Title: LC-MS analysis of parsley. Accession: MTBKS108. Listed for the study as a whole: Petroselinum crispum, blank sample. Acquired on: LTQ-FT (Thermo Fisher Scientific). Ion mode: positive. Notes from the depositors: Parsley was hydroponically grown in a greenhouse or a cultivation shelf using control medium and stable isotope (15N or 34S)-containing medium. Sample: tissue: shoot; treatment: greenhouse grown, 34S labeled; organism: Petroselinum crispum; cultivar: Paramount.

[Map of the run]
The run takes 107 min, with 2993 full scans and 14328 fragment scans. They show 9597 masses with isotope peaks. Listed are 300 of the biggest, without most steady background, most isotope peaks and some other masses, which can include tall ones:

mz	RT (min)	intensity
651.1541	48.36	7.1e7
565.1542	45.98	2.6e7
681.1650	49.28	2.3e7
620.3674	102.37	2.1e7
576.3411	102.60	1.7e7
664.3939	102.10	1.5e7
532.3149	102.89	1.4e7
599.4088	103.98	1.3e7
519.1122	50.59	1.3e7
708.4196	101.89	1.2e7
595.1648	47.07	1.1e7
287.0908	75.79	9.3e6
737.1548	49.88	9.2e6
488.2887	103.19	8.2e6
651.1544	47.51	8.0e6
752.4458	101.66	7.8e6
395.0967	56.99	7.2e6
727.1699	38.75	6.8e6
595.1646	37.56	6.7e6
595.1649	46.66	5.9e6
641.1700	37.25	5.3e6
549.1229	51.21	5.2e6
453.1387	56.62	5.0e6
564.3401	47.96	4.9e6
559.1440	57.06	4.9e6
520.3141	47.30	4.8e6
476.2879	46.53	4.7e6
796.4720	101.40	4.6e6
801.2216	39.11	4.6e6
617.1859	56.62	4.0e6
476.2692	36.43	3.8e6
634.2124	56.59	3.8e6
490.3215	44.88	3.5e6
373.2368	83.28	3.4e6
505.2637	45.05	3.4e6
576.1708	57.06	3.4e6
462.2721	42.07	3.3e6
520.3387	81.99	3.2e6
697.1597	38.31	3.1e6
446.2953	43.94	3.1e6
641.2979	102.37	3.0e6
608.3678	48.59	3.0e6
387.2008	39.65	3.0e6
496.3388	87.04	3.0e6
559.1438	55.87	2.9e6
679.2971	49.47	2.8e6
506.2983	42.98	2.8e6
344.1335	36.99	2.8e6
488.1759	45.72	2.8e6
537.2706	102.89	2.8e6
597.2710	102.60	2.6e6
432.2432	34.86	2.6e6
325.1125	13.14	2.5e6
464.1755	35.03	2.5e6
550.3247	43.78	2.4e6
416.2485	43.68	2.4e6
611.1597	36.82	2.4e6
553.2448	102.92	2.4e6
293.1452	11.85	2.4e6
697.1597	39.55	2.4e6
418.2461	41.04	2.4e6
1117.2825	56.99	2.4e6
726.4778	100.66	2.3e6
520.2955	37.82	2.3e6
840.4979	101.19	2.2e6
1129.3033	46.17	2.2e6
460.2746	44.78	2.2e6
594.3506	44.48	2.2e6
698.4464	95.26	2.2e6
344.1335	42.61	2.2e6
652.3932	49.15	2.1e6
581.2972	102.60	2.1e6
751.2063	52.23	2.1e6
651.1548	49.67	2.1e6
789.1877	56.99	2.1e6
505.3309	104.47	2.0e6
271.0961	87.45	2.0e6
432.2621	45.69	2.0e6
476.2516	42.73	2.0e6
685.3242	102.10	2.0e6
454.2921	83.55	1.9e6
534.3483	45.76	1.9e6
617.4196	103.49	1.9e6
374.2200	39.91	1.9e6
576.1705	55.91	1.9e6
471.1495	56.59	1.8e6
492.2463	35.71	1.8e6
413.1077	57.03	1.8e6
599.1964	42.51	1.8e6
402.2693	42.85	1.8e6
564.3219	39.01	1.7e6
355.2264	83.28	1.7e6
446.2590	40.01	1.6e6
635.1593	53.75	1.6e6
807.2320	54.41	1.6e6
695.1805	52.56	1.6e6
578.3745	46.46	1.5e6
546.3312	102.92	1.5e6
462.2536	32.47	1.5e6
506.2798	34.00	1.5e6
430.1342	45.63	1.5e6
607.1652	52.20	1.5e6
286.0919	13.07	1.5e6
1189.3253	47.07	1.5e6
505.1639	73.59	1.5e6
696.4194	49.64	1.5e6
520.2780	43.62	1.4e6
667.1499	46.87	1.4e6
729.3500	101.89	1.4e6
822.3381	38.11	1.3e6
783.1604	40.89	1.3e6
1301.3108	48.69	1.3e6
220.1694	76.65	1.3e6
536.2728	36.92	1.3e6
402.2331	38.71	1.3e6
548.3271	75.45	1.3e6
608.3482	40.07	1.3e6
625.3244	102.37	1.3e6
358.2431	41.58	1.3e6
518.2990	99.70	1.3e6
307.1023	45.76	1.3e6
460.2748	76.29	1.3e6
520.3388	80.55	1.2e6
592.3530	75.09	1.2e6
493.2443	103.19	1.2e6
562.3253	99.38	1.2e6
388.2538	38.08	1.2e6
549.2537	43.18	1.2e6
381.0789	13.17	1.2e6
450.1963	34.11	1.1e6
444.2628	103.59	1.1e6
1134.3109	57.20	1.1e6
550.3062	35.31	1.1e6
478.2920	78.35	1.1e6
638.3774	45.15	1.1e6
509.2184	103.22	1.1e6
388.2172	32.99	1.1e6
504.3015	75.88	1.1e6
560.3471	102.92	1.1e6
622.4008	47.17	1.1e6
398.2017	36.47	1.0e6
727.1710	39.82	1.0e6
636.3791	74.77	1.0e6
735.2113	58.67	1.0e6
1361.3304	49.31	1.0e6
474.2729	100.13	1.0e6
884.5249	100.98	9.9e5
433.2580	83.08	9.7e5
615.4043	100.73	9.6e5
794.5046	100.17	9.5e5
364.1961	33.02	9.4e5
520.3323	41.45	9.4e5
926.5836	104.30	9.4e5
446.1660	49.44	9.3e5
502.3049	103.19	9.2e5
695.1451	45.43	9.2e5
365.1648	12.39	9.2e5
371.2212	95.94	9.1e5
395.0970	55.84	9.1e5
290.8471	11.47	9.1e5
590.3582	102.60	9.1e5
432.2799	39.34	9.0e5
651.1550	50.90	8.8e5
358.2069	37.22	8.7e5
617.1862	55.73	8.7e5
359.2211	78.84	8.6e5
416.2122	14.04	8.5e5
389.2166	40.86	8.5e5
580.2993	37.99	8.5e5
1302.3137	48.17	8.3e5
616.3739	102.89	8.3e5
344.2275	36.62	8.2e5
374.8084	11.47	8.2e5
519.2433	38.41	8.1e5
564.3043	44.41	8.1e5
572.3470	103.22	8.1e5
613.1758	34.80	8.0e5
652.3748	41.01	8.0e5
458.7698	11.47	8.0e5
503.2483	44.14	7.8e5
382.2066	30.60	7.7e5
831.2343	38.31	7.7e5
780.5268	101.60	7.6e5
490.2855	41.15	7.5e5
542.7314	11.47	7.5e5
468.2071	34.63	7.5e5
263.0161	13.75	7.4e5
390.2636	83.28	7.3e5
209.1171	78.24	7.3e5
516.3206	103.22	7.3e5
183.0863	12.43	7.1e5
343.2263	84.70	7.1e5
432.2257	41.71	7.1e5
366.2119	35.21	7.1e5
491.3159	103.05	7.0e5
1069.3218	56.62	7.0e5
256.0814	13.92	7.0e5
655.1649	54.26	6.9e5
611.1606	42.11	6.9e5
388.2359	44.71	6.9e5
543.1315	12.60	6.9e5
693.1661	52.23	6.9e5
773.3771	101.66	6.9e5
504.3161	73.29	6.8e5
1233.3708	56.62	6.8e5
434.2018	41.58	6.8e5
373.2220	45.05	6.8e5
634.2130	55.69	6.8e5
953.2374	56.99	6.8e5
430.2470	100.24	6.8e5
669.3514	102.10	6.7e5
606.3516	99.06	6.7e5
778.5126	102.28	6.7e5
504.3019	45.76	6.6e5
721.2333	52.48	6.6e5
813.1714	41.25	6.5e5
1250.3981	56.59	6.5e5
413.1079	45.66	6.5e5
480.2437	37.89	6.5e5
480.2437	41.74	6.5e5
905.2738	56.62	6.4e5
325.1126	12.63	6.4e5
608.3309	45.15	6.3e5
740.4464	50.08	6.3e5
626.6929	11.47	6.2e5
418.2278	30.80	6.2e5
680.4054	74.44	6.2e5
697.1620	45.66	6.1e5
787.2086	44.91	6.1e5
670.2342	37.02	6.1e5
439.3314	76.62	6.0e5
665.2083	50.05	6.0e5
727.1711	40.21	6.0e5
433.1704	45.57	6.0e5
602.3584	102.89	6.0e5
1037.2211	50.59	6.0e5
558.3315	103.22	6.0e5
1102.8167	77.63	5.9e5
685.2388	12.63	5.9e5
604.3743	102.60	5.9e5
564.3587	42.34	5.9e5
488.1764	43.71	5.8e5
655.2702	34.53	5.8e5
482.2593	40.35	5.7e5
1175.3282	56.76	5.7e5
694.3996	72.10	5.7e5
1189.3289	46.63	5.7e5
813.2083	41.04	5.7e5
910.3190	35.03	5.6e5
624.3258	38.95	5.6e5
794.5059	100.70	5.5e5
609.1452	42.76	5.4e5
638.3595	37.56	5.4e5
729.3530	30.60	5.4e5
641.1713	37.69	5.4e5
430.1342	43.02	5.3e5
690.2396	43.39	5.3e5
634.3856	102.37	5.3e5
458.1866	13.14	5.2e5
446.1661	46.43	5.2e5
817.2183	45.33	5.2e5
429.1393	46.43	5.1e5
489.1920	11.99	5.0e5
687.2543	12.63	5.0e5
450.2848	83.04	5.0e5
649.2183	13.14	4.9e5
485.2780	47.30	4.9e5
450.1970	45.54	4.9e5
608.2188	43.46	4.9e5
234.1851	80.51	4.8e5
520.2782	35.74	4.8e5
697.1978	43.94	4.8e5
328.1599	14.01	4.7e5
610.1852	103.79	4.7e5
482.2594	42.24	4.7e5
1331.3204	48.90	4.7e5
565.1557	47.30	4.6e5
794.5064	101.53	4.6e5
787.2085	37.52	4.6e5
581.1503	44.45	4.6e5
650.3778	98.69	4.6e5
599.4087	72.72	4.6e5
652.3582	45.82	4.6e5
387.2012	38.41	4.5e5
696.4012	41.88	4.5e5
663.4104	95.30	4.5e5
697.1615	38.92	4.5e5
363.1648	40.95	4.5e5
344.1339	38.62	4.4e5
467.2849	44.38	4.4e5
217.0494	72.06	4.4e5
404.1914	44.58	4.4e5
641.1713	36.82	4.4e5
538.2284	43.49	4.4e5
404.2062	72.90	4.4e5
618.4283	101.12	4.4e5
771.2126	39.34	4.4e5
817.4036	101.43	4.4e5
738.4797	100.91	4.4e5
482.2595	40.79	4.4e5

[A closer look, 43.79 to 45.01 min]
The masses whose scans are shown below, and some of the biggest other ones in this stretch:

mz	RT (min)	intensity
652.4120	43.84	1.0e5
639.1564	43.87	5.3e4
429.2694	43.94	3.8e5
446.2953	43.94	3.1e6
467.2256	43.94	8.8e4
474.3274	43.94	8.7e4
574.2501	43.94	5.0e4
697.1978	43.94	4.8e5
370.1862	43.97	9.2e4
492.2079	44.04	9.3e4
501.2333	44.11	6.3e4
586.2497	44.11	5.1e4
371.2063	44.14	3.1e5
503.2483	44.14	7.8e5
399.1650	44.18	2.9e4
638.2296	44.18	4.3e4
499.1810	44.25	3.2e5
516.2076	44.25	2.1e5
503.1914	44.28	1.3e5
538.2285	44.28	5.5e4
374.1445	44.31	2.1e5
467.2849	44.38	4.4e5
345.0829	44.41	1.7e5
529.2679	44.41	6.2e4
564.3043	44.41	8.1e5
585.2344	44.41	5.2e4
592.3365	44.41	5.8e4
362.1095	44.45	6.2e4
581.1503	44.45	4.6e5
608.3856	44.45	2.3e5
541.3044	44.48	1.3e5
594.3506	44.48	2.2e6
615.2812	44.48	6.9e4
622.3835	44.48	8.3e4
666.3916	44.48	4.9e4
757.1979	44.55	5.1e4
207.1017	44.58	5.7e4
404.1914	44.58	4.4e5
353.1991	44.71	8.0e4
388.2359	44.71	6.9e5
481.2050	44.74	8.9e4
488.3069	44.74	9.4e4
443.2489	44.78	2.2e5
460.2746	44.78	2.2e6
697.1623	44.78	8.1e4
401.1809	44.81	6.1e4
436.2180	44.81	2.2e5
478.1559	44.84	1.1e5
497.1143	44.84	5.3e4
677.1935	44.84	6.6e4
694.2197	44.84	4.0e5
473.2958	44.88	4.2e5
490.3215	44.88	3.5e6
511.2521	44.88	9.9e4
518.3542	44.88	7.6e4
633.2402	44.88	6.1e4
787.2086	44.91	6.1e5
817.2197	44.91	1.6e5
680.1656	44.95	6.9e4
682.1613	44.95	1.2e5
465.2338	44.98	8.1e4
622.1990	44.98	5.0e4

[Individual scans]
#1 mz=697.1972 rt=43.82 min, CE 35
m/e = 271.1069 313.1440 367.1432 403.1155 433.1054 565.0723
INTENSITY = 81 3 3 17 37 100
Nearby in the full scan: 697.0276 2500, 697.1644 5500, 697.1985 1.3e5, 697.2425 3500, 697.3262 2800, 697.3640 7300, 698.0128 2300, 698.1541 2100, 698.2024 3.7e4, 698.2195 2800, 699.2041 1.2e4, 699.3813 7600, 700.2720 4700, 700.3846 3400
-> Composition C31H37O18+; not identified further. A better scan would help confirm this. Some main peaks are unassigned, so the spectrum may be mixed.

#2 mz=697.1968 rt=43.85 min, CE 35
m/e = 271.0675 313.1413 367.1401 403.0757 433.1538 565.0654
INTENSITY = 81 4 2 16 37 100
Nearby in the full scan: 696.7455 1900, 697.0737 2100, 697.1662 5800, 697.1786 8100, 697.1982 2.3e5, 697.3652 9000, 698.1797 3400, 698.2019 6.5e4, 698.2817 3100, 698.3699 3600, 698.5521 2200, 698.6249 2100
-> Composition C31H37O18+; not identified further. A better scan would help confirm this.

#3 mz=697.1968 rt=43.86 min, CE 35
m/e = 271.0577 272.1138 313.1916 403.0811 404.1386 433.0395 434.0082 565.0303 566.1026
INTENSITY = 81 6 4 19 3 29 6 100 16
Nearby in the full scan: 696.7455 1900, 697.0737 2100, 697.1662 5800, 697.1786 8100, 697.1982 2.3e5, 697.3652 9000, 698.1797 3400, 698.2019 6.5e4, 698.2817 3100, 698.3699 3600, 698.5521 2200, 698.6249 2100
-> Composition C31H37O18+; not identified further. A better scan would help confirm this.

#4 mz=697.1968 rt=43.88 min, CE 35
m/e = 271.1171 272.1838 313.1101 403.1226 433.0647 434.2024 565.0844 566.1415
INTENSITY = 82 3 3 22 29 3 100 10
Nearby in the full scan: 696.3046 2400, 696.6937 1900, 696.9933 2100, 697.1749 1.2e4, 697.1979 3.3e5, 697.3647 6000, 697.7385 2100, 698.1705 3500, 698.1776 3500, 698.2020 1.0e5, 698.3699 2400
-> Likely formula C31H36O18 ([M+H]+, ion C31H37O18+). A better scan would help confirm this. Confidence 0.86.
Annotated peaks: 271.1171 = C13H19O6+ | 403.1226 = C17H23O11+ | 565.0844 = C24H21O16+ (C7H16O2 lost)

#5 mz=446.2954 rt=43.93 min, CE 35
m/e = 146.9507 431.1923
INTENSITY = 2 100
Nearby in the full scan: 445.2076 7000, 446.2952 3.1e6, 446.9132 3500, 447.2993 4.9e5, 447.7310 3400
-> Best ion formula, uncertain: C19H44NO10+. This ion alone may not settle the call. Some main peaks are unassigned, so the spectrum may be mixed.

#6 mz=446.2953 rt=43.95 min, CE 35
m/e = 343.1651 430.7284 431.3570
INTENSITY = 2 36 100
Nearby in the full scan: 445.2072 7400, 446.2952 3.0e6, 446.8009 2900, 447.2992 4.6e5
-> Best ion formula, uncertain: C19H44NO10+. This ion alone may not settle the call. Some main peaks are unassigned, so the spectrum may be mixed.

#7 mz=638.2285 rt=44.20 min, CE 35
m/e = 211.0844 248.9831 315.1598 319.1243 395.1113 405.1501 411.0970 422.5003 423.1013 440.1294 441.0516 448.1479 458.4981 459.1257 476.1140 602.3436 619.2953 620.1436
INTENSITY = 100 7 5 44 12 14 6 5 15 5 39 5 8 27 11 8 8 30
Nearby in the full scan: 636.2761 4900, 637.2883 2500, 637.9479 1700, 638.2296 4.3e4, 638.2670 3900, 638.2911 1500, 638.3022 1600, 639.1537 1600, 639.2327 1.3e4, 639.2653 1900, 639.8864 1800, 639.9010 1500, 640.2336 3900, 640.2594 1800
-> Best ion formula, uncertain: C26H40NO17+. A better scan would help confirm this. Confidence 0.73.
Annotated peaks: 211.0844 = C10H13NO4+• | 315.1598 = C19H23O4+ | 319.1243 = C10H23O11+ | 411.0970 = C11H23O16+ | 423.1013 = C15H21NO13+• | 441.0516 = C14H17O16+ (C12H23NO lost)

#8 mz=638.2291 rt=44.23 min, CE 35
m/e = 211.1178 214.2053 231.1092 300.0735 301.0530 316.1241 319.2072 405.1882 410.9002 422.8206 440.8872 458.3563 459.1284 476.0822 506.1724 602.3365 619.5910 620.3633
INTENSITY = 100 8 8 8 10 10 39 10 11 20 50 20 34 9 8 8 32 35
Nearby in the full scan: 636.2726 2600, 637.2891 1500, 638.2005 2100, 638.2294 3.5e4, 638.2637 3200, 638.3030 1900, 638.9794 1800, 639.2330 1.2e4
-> Best ion formula, uncertain: C26H40NO17+. A better scan would help confirm this.

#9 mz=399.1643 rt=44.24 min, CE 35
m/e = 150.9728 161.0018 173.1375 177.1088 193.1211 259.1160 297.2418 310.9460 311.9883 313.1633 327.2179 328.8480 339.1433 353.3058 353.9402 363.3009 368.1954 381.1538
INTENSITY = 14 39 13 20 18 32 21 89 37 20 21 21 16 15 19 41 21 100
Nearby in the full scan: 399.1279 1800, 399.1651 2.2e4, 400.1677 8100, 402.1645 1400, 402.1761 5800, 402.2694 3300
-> Precursor loses H2O to 381.1538, C2H4O2 to 339.1433, C3H2O3 to 313.1633. No confident formula. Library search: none.

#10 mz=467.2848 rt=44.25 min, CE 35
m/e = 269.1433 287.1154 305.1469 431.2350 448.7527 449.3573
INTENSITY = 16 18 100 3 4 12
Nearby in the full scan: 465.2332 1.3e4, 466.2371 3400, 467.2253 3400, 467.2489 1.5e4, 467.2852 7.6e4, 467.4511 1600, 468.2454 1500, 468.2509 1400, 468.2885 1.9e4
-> Composition C22H43O10+; not identified further. A better scan would help confirm this.

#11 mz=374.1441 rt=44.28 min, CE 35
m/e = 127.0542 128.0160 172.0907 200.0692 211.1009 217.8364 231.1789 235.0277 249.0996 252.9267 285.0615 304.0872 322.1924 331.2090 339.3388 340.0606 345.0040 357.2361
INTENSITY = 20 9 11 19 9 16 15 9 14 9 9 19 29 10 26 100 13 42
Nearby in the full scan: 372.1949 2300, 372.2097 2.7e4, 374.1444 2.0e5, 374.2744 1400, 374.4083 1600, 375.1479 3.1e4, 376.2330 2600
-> Composition C16H24NO9+; not identified further. A better scan would help confirm this. Some main peaks are unassigned, so the spectrum may be mixed.

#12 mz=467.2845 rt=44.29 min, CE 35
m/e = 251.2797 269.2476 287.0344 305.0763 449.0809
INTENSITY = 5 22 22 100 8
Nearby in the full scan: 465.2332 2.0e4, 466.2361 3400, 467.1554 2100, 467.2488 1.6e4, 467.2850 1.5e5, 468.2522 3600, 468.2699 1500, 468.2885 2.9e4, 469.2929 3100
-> Composition C22H43O10+; not identified further. A better scan would help confirm this. Some main peaks are unassigned, so the spectrum may be mixed.

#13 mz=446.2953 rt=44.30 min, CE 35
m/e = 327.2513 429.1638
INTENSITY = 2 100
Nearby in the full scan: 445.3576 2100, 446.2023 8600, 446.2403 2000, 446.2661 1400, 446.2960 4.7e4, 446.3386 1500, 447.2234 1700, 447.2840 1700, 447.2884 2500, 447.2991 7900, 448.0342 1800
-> Best ion formula, uncertain: C19H44NO10+. This ion alone may not settle the call. Some main peaks are unassigned, so the spectrum may be mixed.

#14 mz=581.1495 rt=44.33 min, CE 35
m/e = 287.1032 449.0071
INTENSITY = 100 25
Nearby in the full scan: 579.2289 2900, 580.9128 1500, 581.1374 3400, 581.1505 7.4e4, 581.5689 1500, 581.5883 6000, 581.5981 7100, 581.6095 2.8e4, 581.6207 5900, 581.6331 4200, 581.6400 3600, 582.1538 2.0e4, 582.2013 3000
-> Composition C26H29O15+; not identified further. A better scan would help confirm this. Some main peaks are unassigned, so the spectrum may be mixed.

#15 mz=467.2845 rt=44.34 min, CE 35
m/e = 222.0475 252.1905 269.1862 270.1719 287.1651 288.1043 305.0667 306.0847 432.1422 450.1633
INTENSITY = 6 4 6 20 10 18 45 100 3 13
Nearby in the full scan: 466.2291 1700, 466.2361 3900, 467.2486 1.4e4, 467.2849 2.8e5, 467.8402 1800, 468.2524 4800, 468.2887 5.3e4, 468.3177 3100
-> Composition C22H43O10+; not identified further. A better scan would help confirm this. Some main peaks are unassigned, so the spectrum may be mixed.

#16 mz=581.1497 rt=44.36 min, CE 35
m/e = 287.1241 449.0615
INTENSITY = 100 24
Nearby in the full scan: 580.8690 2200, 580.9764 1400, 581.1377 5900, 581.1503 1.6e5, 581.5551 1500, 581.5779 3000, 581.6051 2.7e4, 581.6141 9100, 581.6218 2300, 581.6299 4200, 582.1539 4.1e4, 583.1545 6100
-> Composition C26H29O15+; not identified further. A better scan would help confirm this. Some main peaks are unassigned, so the spectrum may be mixed.

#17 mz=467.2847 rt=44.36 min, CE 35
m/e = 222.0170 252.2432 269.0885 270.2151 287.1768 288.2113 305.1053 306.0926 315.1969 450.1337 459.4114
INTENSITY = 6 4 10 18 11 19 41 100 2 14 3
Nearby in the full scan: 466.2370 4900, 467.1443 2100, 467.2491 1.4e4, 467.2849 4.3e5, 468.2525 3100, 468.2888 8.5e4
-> Composition C22H43O10+; not identified further. A better scan would help confirm this. Some main peaks are unassigned, so the spectrum may be mixed.

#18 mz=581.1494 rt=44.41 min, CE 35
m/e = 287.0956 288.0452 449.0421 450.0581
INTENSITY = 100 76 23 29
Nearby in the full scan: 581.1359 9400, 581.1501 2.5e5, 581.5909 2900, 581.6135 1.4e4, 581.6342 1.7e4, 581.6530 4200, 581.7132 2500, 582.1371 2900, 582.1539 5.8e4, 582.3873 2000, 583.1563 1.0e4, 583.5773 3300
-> Composition C26H29O15+; not identified further. A better scan would help confirm this.

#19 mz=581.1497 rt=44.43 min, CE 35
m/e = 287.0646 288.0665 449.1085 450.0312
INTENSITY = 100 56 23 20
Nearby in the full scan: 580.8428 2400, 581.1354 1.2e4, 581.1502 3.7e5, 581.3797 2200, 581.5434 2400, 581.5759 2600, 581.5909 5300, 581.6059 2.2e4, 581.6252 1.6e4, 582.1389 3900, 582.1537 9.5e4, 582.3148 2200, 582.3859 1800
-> Composition C26H29O15+; not identified further. A better scan would help confirm this. Some main peaks are unassigned, so the spectrum may be mixed.

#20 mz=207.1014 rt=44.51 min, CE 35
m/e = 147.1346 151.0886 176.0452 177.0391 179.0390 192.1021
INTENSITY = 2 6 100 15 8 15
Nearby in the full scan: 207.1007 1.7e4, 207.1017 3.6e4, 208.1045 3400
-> Best ion formula, uncertain: C12H15O3+. A better scan would help confirm this.

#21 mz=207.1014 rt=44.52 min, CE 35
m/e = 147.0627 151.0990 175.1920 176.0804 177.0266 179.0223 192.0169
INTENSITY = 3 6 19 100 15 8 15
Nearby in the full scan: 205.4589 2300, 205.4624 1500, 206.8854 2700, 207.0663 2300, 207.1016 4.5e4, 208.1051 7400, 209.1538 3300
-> Best ion formula, uncertain: C12H15O3+. A better scan would help confirm this. Some main peaks are unassigned, so the spectrum may be mixed.

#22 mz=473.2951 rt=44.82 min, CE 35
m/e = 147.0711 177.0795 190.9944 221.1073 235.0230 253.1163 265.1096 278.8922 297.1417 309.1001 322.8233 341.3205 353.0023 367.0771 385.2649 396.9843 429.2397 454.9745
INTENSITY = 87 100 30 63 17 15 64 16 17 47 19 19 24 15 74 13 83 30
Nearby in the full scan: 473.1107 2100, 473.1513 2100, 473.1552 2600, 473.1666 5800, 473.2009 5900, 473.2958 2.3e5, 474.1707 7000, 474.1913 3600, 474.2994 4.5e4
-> Best ion formula, uncertain: C21H45O11+. A better scan would help confirm this. Some main peaks are unassigned, so the spectrum may be mixed.

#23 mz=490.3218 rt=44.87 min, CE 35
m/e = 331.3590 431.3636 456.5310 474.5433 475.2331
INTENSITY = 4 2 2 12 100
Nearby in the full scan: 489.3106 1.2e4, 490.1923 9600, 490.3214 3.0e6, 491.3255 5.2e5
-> Best ion formula, uncertain: C21H48NO11+. This ion alone may not settle the call. Some main peaks are unassigned, so the spectrum may be mixed.

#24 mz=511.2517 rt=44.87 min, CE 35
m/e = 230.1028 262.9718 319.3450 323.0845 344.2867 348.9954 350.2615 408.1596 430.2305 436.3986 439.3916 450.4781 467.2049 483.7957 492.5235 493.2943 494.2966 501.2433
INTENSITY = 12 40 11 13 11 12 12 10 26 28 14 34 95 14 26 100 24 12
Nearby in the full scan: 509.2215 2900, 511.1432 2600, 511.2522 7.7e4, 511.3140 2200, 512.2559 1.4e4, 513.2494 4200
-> Best ion formula, uncertain: C21H44KO11+. This ion alone may not settle the call. Some main peaks are unassigned, so the spectrum may be mixed.

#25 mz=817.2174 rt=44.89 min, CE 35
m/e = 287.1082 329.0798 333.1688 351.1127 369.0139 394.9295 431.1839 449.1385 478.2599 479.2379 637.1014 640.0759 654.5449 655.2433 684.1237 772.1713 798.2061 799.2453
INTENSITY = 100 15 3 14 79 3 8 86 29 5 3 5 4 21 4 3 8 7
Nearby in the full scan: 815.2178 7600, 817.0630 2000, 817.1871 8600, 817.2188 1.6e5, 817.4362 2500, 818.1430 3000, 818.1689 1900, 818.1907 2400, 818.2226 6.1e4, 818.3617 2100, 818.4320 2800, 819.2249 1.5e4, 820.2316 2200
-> Best ion formula, uncertain: C38H41O20+. Confidence 0.57.
Annotated peaks: 329.0798 = C21H13O4+ | 351.1127 = C10H23O13+ | 431.1839 = C27H27O5+ | 449.1385 = C29H21O5+

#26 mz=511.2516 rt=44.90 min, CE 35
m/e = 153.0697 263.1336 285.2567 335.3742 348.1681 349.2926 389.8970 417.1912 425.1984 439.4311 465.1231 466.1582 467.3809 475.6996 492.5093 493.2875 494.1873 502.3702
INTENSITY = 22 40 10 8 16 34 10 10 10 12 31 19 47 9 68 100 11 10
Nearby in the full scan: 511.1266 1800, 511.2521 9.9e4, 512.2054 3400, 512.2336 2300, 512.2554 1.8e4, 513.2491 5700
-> Best ion formula, uncertain: C21H44KO11+. This ion alone may not settle the call. Some main peaks are unassigned, so the spectrum may be mixed.

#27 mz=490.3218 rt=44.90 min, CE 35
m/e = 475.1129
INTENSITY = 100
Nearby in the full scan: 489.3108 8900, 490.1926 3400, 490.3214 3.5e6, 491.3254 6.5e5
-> Appears at about the same time as scan 24, and together they fit one molecule, C21H44O11, as [M+K]+ there and [M+NH4]+ here. So this ion is probably C21H48NO11+.

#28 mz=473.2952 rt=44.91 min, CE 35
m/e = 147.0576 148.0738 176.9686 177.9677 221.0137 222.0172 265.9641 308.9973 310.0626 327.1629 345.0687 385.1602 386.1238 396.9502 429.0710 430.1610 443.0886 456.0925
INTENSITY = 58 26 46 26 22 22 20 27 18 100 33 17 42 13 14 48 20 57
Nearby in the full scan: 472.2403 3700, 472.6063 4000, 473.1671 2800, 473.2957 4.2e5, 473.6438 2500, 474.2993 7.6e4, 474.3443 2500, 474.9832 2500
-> Appears at about the same time as scan 24, and the two masses fit one molecule, C21H44O11, as [M+K]+ there and [M+H]+ here. That would make the ion C21H45O11+.

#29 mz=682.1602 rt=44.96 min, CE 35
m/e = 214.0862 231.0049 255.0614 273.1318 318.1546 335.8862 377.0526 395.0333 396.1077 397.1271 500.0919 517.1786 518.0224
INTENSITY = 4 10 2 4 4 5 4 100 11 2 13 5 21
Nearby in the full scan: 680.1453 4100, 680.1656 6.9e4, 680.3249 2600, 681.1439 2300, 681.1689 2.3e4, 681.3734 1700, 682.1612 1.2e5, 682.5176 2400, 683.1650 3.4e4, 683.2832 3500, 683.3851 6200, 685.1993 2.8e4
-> No confident formula. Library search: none.

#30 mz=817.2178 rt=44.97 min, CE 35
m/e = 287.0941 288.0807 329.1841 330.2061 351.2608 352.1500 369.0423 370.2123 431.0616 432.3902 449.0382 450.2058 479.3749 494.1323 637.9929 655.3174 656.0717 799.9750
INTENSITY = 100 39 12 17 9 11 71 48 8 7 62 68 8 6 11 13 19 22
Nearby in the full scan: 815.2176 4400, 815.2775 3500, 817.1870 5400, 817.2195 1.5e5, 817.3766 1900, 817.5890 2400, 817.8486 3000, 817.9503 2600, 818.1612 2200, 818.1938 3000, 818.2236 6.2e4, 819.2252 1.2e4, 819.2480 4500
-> Best ion formula, uncertain: C38H41O20+. A better scan would help confirm this.

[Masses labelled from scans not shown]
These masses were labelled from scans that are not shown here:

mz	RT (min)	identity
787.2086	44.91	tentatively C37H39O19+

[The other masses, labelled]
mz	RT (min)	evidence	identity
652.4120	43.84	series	likely an ethoxylated polymer, one of a series 44.026 Da apart in neutral mass
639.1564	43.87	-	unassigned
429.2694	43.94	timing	probably [M+H]+ of the molecule that gives 446.2953 (tentatively C19H40O10), in a PEG-type series, so probably a contaminant
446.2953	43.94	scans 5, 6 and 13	tentatively C19H44NO10+ (the spectrum may be mixed), which with 429.2694 and 467.2256 fits [M+NH4]+ of C19H40O10, in a PEG-type series, so probably a contaminant
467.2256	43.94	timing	probably [M+K]+ of the molecule that gives 446.2953 (tentatively C19H40O10), in a PEG-type series, so probably a contaminant
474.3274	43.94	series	likely an ethoxylated polymer, one of a series 44.026 Da apart in neutral mass
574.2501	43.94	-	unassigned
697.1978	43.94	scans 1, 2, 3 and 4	probably C31H36O18 [M+H]+
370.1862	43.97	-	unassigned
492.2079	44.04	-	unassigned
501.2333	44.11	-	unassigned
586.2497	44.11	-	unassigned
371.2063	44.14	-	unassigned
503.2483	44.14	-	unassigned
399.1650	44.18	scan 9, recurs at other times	unassigned (perhaps background, or a peak's tail)
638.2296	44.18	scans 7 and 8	tentatively C26H40NO17+
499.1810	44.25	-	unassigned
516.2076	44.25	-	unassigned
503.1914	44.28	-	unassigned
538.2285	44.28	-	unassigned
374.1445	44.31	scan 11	probably C16H24NO9+ (the spectrum may be mixed)
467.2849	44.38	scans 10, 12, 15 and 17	probably C22H43O10+
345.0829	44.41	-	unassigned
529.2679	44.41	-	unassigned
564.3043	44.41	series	likely an ethoxylated polymer, one of a series 44.026 Da apart in neutral mass
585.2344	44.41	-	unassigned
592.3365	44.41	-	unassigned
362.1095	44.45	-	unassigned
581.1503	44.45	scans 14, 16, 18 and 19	probably C26H29O15+ (the spectrum may be mixed)
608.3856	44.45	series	likely an ethoxylated polymer, one of a series 44.026 Da apart in neutral mass
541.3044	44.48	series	likely an ethoxylated polymer, one of a series 44.026 Da apart in neutral mass
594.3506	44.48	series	likely an ethoxylated polymer, one of a series 44.026 Da apart in neutral mass
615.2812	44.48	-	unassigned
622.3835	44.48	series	likely an ethoxylated polymer, one of a series 44.026 Da apart in neutral mass
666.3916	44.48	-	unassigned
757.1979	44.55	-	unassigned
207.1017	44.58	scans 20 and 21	tentatively C12H15O3+
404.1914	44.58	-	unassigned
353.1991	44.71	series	likely an ethoxylated polymer, one of a series 44.026 Da apart in neutral mass
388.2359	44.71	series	likely an ethoxylated polymer, one of a series 44.026 Da apart in neutral mass
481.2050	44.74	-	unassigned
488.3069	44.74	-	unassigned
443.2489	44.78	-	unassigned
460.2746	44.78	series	likely an ethoxylated polymer, one of a series 44.026 Da apart in neutral mass
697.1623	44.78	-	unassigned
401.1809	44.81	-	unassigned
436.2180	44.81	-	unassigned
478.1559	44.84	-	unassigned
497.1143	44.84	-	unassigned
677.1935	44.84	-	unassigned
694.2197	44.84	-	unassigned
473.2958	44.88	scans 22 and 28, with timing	probably [M+H]+ of the molecule that gives 511.2521 (tentatively C21H44O11)
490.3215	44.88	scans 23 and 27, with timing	probably [M+NH4]+ of the molecule that gives 511.2521 (tentatively C21H44O11)
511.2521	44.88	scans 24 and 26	tentatively C21H44KO11+ (the spectrum may be mixed), which with 473.2958 and 490.3215 fits [M+K]+ of C21H44O11
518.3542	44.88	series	likely an ethoxylated polymer, one of a series 44.026 Da apart in neutral mass
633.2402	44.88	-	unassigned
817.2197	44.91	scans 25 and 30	tentatively C38H41O20+
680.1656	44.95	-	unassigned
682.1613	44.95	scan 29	unassigned
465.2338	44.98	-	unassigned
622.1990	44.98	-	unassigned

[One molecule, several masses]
- At 43.94 min, 3 masses probably come from one molecule, C19H40O10, in a PEG-type series, so probably a contaminant: 446.2953 [M+NH4]+, 429.2694 [M+H]+ and 467.2256 [M+K]+.
- At 44.88 min, 3 masses probably come from one molecule, C21H44O11: 511.2521 [M+K]+, 473.2958 [M+H]+ and 490.3215 [M+NH4]+.